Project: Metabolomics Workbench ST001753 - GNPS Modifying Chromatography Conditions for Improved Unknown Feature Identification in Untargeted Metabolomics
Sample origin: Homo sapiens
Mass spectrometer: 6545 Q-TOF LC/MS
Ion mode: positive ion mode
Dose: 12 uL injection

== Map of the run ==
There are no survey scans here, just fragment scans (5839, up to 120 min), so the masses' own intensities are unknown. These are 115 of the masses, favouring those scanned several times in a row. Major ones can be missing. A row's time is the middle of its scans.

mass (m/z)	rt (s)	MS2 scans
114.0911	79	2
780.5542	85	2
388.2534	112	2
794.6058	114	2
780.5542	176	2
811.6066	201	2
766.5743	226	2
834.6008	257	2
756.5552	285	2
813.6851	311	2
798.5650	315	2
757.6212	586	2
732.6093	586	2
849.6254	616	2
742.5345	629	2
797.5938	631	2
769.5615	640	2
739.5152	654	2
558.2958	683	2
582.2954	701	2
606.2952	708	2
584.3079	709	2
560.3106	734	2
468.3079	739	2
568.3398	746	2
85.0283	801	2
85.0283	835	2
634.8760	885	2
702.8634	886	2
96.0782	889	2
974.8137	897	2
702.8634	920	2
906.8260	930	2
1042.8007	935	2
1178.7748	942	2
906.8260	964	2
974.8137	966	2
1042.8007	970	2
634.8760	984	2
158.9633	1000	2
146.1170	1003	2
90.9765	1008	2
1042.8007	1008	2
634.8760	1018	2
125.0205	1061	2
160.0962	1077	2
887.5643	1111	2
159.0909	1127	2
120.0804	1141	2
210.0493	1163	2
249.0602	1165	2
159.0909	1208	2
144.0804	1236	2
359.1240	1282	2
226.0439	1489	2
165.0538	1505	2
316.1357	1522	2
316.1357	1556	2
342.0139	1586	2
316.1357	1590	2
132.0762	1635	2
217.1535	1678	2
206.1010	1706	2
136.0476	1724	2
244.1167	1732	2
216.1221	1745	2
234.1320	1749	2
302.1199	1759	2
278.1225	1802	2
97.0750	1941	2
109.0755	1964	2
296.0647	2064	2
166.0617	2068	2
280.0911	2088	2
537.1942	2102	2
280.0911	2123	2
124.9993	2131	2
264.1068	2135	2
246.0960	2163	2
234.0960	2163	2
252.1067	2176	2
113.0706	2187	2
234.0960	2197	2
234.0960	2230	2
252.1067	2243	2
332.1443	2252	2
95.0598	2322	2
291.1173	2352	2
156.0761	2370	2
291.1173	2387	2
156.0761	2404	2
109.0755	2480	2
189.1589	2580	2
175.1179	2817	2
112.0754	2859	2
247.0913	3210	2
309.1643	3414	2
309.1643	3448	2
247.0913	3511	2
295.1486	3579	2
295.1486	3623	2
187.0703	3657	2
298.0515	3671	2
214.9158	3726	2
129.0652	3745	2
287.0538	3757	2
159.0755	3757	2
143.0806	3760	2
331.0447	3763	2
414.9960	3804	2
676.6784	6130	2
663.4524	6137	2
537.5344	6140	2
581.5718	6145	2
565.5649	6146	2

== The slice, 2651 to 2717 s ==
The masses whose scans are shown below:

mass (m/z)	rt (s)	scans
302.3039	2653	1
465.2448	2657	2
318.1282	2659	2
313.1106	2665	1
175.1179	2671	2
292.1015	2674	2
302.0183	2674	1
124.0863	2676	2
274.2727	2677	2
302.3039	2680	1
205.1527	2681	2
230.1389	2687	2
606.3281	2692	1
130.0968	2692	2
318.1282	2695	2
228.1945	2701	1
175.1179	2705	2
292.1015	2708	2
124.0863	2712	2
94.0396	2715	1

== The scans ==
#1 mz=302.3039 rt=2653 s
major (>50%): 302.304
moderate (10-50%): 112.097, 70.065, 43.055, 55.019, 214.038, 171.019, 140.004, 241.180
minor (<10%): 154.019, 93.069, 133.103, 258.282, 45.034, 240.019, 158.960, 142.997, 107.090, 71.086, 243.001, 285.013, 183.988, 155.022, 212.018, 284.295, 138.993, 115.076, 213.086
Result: Tentative composition C18H40NO2+.

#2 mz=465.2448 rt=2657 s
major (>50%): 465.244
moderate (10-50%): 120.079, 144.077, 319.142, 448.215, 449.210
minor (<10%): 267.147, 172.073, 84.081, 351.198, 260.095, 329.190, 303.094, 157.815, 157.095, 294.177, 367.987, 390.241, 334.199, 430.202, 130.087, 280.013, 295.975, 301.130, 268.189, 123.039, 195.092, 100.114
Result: C21H33N6O6+; most likely C21H32N6O6 as [M+H]+. No structure assigned. A better scan would help confirm this. (p = 0.86).
Possible structures for C21H32N6O6 [M+H]+ (probability): NCCCCC(NC(=O)C(Cc1ccccc1)NC(=O)CNC(=O)C(N)CC(N)=O)C(=O)O (in silico): 17% | none of these: 83%
Peaks: 84.081 C5H10N+ | 123.039 C2H7N2O4+ | 130.087 C6H12NO2+ | 144.077 C5H10N3O2+ | 195.092 C13H11N2+ | 294.177 C10H24N5O5+ (C11H9NO lost) | 301.130 C15H17N4O3+ (C6H16N2O3 lost) | 303.094 C13H13N5O4+• | 329.190 C13H25N6O4+ (C8H8O2 lost) | 351.198 C12H27N6O6+ (C9H6 lost) | 448.215 C21H30N5O6+ (NH3 lost) | 465.244 precursor

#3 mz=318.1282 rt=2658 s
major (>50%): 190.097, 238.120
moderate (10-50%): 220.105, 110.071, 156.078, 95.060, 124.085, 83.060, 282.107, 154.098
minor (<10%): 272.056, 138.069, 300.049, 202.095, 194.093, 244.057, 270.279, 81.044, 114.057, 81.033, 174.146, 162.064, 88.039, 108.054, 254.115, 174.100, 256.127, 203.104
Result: C12H20N3O7+; most likely C12H19N3O7 as [M+H]+. No structure assigned. (p = 0.95).
Possible structures for C12H19N3O7 [M+H]+ (probability): <small>D</small>-Fructose-<small>L</small>-histidine, O=C(O)C(Cc1cnc[nH]1)NCC(=O)C(O)C(O)C(O)CO: 19% | N-(1-Deoxy-1-fructosyl)histidine, O=C(O)C(Cc1c[nH]cn1)NCC1(O)OC(CO)C(O)C1O: 12% | O=C(O)C(Cc1cnc[nH]1)NCC1(O)OCC(O)C(O)C1O: 5% | none of these: 64%
Peaks: 81.033 C5H5O+ | 81.044 C4H5N2+ | 83.060 C4H7N2+ | 88.039 C3H6NO2+ | 95.060 C5H7N2+ | 110.071 C5H8N3+ | 154.098 C7H12N3O+ (C5H8O6 lost) | 190.097 C10H12N3O+ | 194.093 C9H12N3O2+ (C3H8O5 lost) | 203.104 C8H15N2O4+ (C4H5NO3 lost) | 238.120 C11H16N3O3+ (CH4O4 lost) | 282.107 C12H16N3O5+ (2 H2O lost)

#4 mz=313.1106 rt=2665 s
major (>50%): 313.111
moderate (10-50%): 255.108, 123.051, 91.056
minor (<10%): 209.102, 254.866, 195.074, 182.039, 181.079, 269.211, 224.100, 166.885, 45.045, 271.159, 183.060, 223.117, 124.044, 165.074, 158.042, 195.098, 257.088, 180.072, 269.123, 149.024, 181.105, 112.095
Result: Tentative composition C10H18N4NaO6+. A better scan would help confirm this. (p = 0.73).
Peaks: 149.024 C8H5O3+ | 165.074 C5H10N4NaO+ (C5H8O5 lost) | 181.105 C6H14N4NaO+ (C4H4O5 lost) | 182.039 C3H8N3O6+ (C7H10NNa lost) | 183.060 C4H11N2O6+ (C6H7N2Na lost) | 223.117 C8H16N4NaO2+ (C2H2O4 lost) | 224.100 C8H15N3NaO3+ (C2H3NO3 lost) | 255.108 C10H15N4O4+ | 257.088 C9H13N4O5+ | 269.123 C9H18N4NaO4+ (CO2 lost) | 313.111 precursor

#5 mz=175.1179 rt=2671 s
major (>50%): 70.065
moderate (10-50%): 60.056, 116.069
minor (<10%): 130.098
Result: Level 2: Arginine | C6H14N4O2 | [M+H]+ | N=C(N)NCCCC(N)C(=O)O.
Peaks: 70.065 C4H8N+ (C2H7N3O2 lost) | 130.098 C5H12N3O+ (CH3NO lost)

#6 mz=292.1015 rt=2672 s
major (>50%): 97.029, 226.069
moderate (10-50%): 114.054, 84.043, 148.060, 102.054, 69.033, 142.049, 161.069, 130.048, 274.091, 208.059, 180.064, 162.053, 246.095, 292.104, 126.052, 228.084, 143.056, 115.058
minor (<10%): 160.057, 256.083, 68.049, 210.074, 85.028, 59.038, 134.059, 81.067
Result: Ion formula C11H18NO8+; adduct and structure open. (p = 1.00). Likely class: Carboxylic acids and derivatives.
Peaks: 68.049 C4H6N+ | 69.033 C4H5O+ | 84.043 C4H6NO+ | 85.028 C4H5O2+ | 97.029 C5H5O2+ (C6H13NO6 lost) | 102.054 C4H8NO2+ (C7H10O6 lost) | 114.054 C5H8NO2+ (C6H10O6 lost) | 134.059 C8H8NO+ | 142.049 C6H8NO3+ (C5H10O5 lost) | 148.060 C5H10NO4+ (C6H8O4 lost) | 180.064 C9H10NO3+ | 208.059 C10H10NO4+ | 226.069 C10H12NO5+ | 274.091 C11H16NO7+ (H2O lost) | 292.104 precursor

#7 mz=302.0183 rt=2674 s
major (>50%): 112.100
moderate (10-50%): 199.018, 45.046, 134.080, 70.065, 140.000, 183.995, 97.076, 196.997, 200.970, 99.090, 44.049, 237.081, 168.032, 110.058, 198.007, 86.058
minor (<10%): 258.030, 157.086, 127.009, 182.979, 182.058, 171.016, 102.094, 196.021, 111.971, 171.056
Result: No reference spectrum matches. Formula: undetermined. Fragments with one fitting formula: 134.080 C5H12NO3+, 99.090 C5H11N2+, 97.076 C5H9N2+, 70.065 C4H8N+, 44.049 C2H6N+. Commonly read as 70.065 (proline immonium), though other structures fit.

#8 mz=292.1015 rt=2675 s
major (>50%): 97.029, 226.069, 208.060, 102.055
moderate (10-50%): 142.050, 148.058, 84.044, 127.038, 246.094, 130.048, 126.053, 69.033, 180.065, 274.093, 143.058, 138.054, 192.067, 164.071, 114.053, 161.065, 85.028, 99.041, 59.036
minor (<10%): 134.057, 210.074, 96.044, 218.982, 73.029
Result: Ion formula C11H18NO8+; adduct and structure open. (p = 1.00).
Peaks: 69.033 C4H5O+ | 73.029 C3H5O2+ | 84.044 C4H6NO+ | 85.028 C4H5O2+ | 96.044 C5H6NO+ (C6H12O7 lost) | 97.029 C5H5O2+ (C6H13NO6 lost) | 102.055 C4H8NO2+ (C7H10O6 lost) | 127.038 C6H7O3+ (C5H11NO5 lost) | 138.054 C7H8NO2+ (C4H10O6 lost) | 142.050 C6H8NO3+ (C5H10O5 lost) | 164.071 C9H10NO2+ | 180.065 C9H10NO3+ | 192.067 C10H10NO3+ | 208.060 C10H10NO4+ | 210.074 C10H12NO4+ | 274.093 C11H16NO7+ (H2O lost)

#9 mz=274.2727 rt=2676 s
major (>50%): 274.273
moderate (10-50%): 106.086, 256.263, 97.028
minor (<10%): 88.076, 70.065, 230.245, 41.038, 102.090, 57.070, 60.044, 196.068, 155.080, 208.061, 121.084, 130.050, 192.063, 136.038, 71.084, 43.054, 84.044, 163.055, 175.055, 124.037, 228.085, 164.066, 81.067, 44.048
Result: Ion formula C16H36NO2+; adduct and structure open. (p = 1.00).
Peaks: 41.038 C3H5+ | 43.054 C3H7+ | 44.048 C2H6N+ | 57.070 C4H9+ | 60.044 C2H6NO+ | 70.065 C4H8N+ | 88.076 C4H10NO+ (C12H26O lost) | 106.086 C4H12NO2+ (C12H24 lost) | 256.263 C16H34NO+ (H2O lost) | 274.273 precursor

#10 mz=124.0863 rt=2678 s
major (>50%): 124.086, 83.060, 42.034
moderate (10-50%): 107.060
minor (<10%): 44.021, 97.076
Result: Ion formula C6H10N3+; adduct and structure open. (p = 1.00).
Peaks: 42.034 C2H4N+ (C4H6N2 lost) | 83.060 C4H7N2+ (C2H3N lost) | 97.076 C5H9N2+ (HCN lost) | 107.060 C6H7N2+ (NH3 lost) | 124.086 precursor

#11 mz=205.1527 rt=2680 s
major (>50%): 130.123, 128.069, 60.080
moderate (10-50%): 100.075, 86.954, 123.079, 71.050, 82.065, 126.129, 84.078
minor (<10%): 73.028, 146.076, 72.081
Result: Ion formula C9H21N2O3+; adduct and structure open. (p = 1.00).
Peaks: 60.080 C3H10N+ (C6H11NO3 lost) | 71.050 C4H7O+ (C5H14N2O2 lost) | 72.081 C4H10N+ (C5H11NO3 lost) | 73.028 C3H5O2+ (C6H16N2O lost) | 82.065 C5H8N+ | 100.075 C5H10NO+ (C4H11NO2 lost) | 128.069 C6H10NO2+ | 130.123 C7H16NO+ (C2H5NO2 lost)

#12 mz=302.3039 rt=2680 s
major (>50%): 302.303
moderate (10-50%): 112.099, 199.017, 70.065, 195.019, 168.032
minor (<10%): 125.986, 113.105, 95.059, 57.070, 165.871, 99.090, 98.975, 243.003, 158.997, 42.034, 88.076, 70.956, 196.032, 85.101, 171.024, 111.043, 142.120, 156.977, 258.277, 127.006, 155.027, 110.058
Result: Tentative composition C18H40NO2+.

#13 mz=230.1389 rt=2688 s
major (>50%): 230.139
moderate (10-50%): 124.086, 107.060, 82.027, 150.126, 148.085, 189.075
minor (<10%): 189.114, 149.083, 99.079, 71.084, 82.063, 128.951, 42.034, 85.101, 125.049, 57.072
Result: Ion formula C12H16N5+; adduct and structure open. (p = 0.94). Likely class: Diazines.
Peaks: 42.034 C2H4N+ (C10H12N4 lost) | 85.101 C6H13+ (C6H3N5 lost) | 107.060 C6H7N2+ (C6H9N3 lost) | 124.086 C6H10N3+ (C6H6N2 lost) | 149.083 C7H9N4+ (C5H7N lost) | 189.114 C10H13N4+ (C2H3N lost) | 230.139 precursor

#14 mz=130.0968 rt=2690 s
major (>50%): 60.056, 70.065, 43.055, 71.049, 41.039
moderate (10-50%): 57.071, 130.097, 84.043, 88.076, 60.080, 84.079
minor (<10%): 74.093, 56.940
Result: C5H12N3O+; most likely C5H11N3O as [M+H]+. No structure assigned. (p = 0.93).
Possible structures (probability): 4-guanidinobutanal, N=C(N)NCCCC=O as [M+H]+: 34% | 1-(diaminomethylidene)pyrrolidin-1-ium-2-ol, NC(N)=[N+]1CCCC1O as [M+H]+: 11% | none of these: 55%
Peaks: 41.039 C3H5+ (C2H7N3O lost) | 43.055 C3H7+ (C2H5N3O lost) | 57.071 C4H9+ (CH3N3O lost) | 60.080 C3H10N+ (C2H2N2O lost) | 70.065 C4H8N+ (CH4N2O lost) | 71.049 C4H7O+ (CH5N3 lost) | 88.076 C4H10NO+ (CH2N2 lost) | 130.097 precursor

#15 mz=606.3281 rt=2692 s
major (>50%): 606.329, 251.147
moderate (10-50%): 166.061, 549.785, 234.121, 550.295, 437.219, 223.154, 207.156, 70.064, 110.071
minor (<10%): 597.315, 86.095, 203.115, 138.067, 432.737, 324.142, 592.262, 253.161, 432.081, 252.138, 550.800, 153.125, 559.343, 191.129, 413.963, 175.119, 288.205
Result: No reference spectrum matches. Formula: undetermined. Fragments with one fitting formula: 86.095 C5H12N+, 70.064 C4H8N+. Commonly read as 86.095 (leucine or isoleucine immonium), 70.064 (proline immonium), though other structures fit.

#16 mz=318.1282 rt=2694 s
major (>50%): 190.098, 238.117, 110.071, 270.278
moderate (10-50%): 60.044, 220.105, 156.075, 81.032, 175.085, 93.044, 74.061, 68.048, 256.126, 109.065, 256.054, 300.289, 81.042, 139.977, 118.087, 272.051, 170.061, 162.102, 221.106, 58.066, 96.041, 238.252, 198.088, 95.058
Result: C12H20N3O7+; most likely C12H19N3O7 as [M+H]+. No structure assigned. A better scan would help confirm this. (p = 0.72).
Possible structures for C12H19N3O7 [M+H]+ (probability): <small>D</small>-Fructose-<small>L</small>-histidine, O=C(O)C(Cc1cnc[nH]1)NCC(=O)C(O)C(O)C(O)CO: 12% | none of these: 88%
Peaks: 58.066 C3H8N+ | 60.044 C2H6NO+ | 74.061 C3H8NO+ | 93.044 C5H5N2+ | 109.065 C7H9O+ | 110.071 C5H8N3+ | 162.102 C9H12N3+ (C3H8O7 lost) | 170.061 C11H8NO+ | 190.098 C10H12N3O+ | 198.088 C8H12N3O3+ (C4H8O4 lost) | 238.117 C11H16N3O3+ (CH4O4 lost)

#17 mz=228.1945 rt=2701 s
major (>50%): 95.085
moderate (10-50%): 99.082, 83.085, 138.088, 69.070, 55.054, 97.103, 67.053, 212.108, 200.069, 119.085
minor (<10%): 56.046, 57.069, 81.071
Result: Ion formula C13H26NO2+; adduct and structure open. (p = 0.98).
Peaks: 55.054 C4H7+ (C9H19NO2 lost) | 57.069 C4H9+ (C9H17NO2 lost) | 67.053 C5H7+ (C8H19NO2 lost) | 69.070 C5H9+ (C8H17NO2 lost) | 83.085 C6H11+ (C7H15NO2 lost) | 95.085 C7H11+ (C6H15NO2 lost) | 119.085 C9H11+

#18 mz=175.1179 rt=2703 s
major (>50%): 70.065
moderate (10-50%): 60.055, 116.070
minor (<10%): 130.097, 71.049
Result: [M+H]+, C6H14N4O2, N=C(N)NCCCC(N)C(=O)O, Arginine [level 2].
Peaks: 70.065 C4H8N+ (C2H7N3O2 lost) | 71.049 C4H7O+ (C2H8N4O lost) | 116.070 C5H10NO2+ (piece *CCCC(N)C(=O)O) | 130.097 C5H12N3O+ (CH3NO lost)

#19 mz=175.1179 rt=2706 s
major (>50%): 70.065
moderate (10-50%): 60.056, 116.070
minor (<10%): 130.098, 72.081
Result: Neutral formula C6H14N4O2 ([M+H]+); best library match Arginine, SMILES N=C(N)NCCCC(N)C(=O)O.
Peaks: 70.065 C4H8N+ (C2H7N3O2 lost) | 72.081 C4H10N+ (C2H5N3O2 lost) | 116.070 C5H10NO2+ (piece *CCCC(N)C(=O)O) | 130.098 C5H12N3O+ (CH3NO lost)

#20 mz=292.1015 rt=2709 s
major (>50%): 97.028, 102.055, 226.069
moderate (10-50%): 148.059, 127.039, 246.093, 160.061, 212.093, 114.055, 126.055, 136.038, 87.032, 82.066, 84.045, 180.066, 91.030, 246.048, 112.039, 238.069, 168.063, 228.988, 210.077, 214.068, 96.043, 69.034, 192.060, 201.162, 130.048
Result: Tentative composition C11H18NO8+. (p = 0.86).
Peaks: 69.034 C4H5O+ | 82.066 C5H8N+ | 84.045 C4H6NO+ | 97.028 C5H5O2+ (C6H13NO6 lost) | 102.055 C4H8NO2+ (C7H10O6 lost) | 112.039 C5H6NO2+ (C6H12O6 lost) | 114.055 C5H8NO2+ (C6H10O6 lost) | 126.055 C6H8NO2+ (C5H10O6 lost) | 127.039 C6H7O3+ (C5H11NO5 lost) | 148.059 C5H10NO4+ (C6H8O4 lost) | 160.061 C6H10NO4+ (C5H8O4 lost) | 180.066 C9H10NO3+ | 210.077 C10H12NO4+ | 226.069 C10H12NO5+ | 238.069 C11H12NO5+ (3 H2O lost)

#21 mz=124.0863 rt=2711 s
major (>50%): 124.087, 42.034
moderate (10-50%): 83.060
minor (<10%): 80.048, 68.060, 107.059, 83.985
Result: Ion formula C6H10N3+; adduct and structure open. (p = 1.00).
Peaks: 42.034 C2H4N+ (C4H6N2 lost) | 83.060 C4H7N2+ (C2H3N lost) | 124.087 precursor

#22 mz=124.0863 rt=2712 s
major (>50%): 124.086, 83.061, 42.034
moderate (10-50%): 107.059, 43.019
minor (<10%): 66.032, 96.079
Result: Ion formula C6H10N3+; adduct and structure open. (p = 1.00).
Peaks: 42.034 C2H4N+ (C4H6N2 lost) | 83.061 C4H7N2+ (C2H3N lost) | 124.086 precursor

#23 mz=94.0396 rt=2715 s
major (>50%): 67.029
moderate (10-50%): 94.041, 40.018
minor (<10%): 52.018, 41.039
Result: C4H4N3+; most likely C4H3N3 as [M+H]+. No structure assigned. (p = 0.99).
Possible structures for C4H3N3 [M+H]+ (probability): 1H-imidazole-5-carbonitrile, N#Cc1cnc[nH]1: 8% | 2-(aminomethylidene)propanedinitrile, N#CC(C#N)=CN: 7% | none of these: 85%
Peaks: 40.018 C2H2N+ (C2H2N2 lost) | 52.018 C3H2N+ (CH2N2 lost) | 67.029 C3H3N2+ (HCN lost) | 94.041 precursor

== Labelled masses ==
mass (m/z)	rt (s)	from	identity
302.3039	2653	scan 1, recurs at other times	tentatively C18H40NO2+ (perhaps background, or a peak's tail)
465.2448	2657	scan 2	probably C21H32N6O6 [M+H]+
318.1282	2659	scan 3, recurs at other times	probably C12H19N3O7 [M+H]+ (perhaps background, or a peak's tail)
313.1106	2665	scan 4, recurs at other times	tentatively C10H18N4NaO6+ (perhaps background, or a peak's tail)
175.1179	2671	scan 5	putatively Arginine, C6H14N4O2 [M+H]+
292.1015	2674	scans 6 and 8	C11H18NO8+
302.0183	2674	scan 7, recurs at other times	no label (perhaps background, or a peak's tail)
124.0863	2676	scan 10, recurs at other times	C6H10N3+ (perhaps background, or a peak's tail)
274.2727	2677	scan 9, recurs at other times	C16H36NO2+ (perhaps background, or a peak's tail)
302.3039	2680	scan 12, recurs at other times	tentatively C18H40NO2+ (perhaps background, or a peak's tail)
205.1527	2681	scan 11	C9H21N2O3+
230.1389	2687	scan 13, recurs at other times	C12H16N5+ (perhaps background, or a peak's tail)
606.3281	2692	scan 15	no label
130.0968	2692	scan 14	probably C5H11N3O [M+H]+
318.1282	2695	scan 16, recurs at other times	probably C12H19N3O7 [M+H]+ (perhaps background, or a peak's tail)
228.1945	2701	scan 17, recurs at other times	C13H26NO2+ (perhaps background, or a peak's tail)
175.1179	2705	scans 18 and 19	putatively Arginine, C6H14N4O2 [M+H]+
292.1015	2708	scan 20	tentatively C11H18NO8+
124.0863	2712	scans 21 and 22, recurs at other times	C6H10N3+ (perhaps background, or a peak's tail)
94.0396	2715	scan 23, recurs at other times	probably C4H3N3 [M+H]+ (perhaps background, or a peak's tail)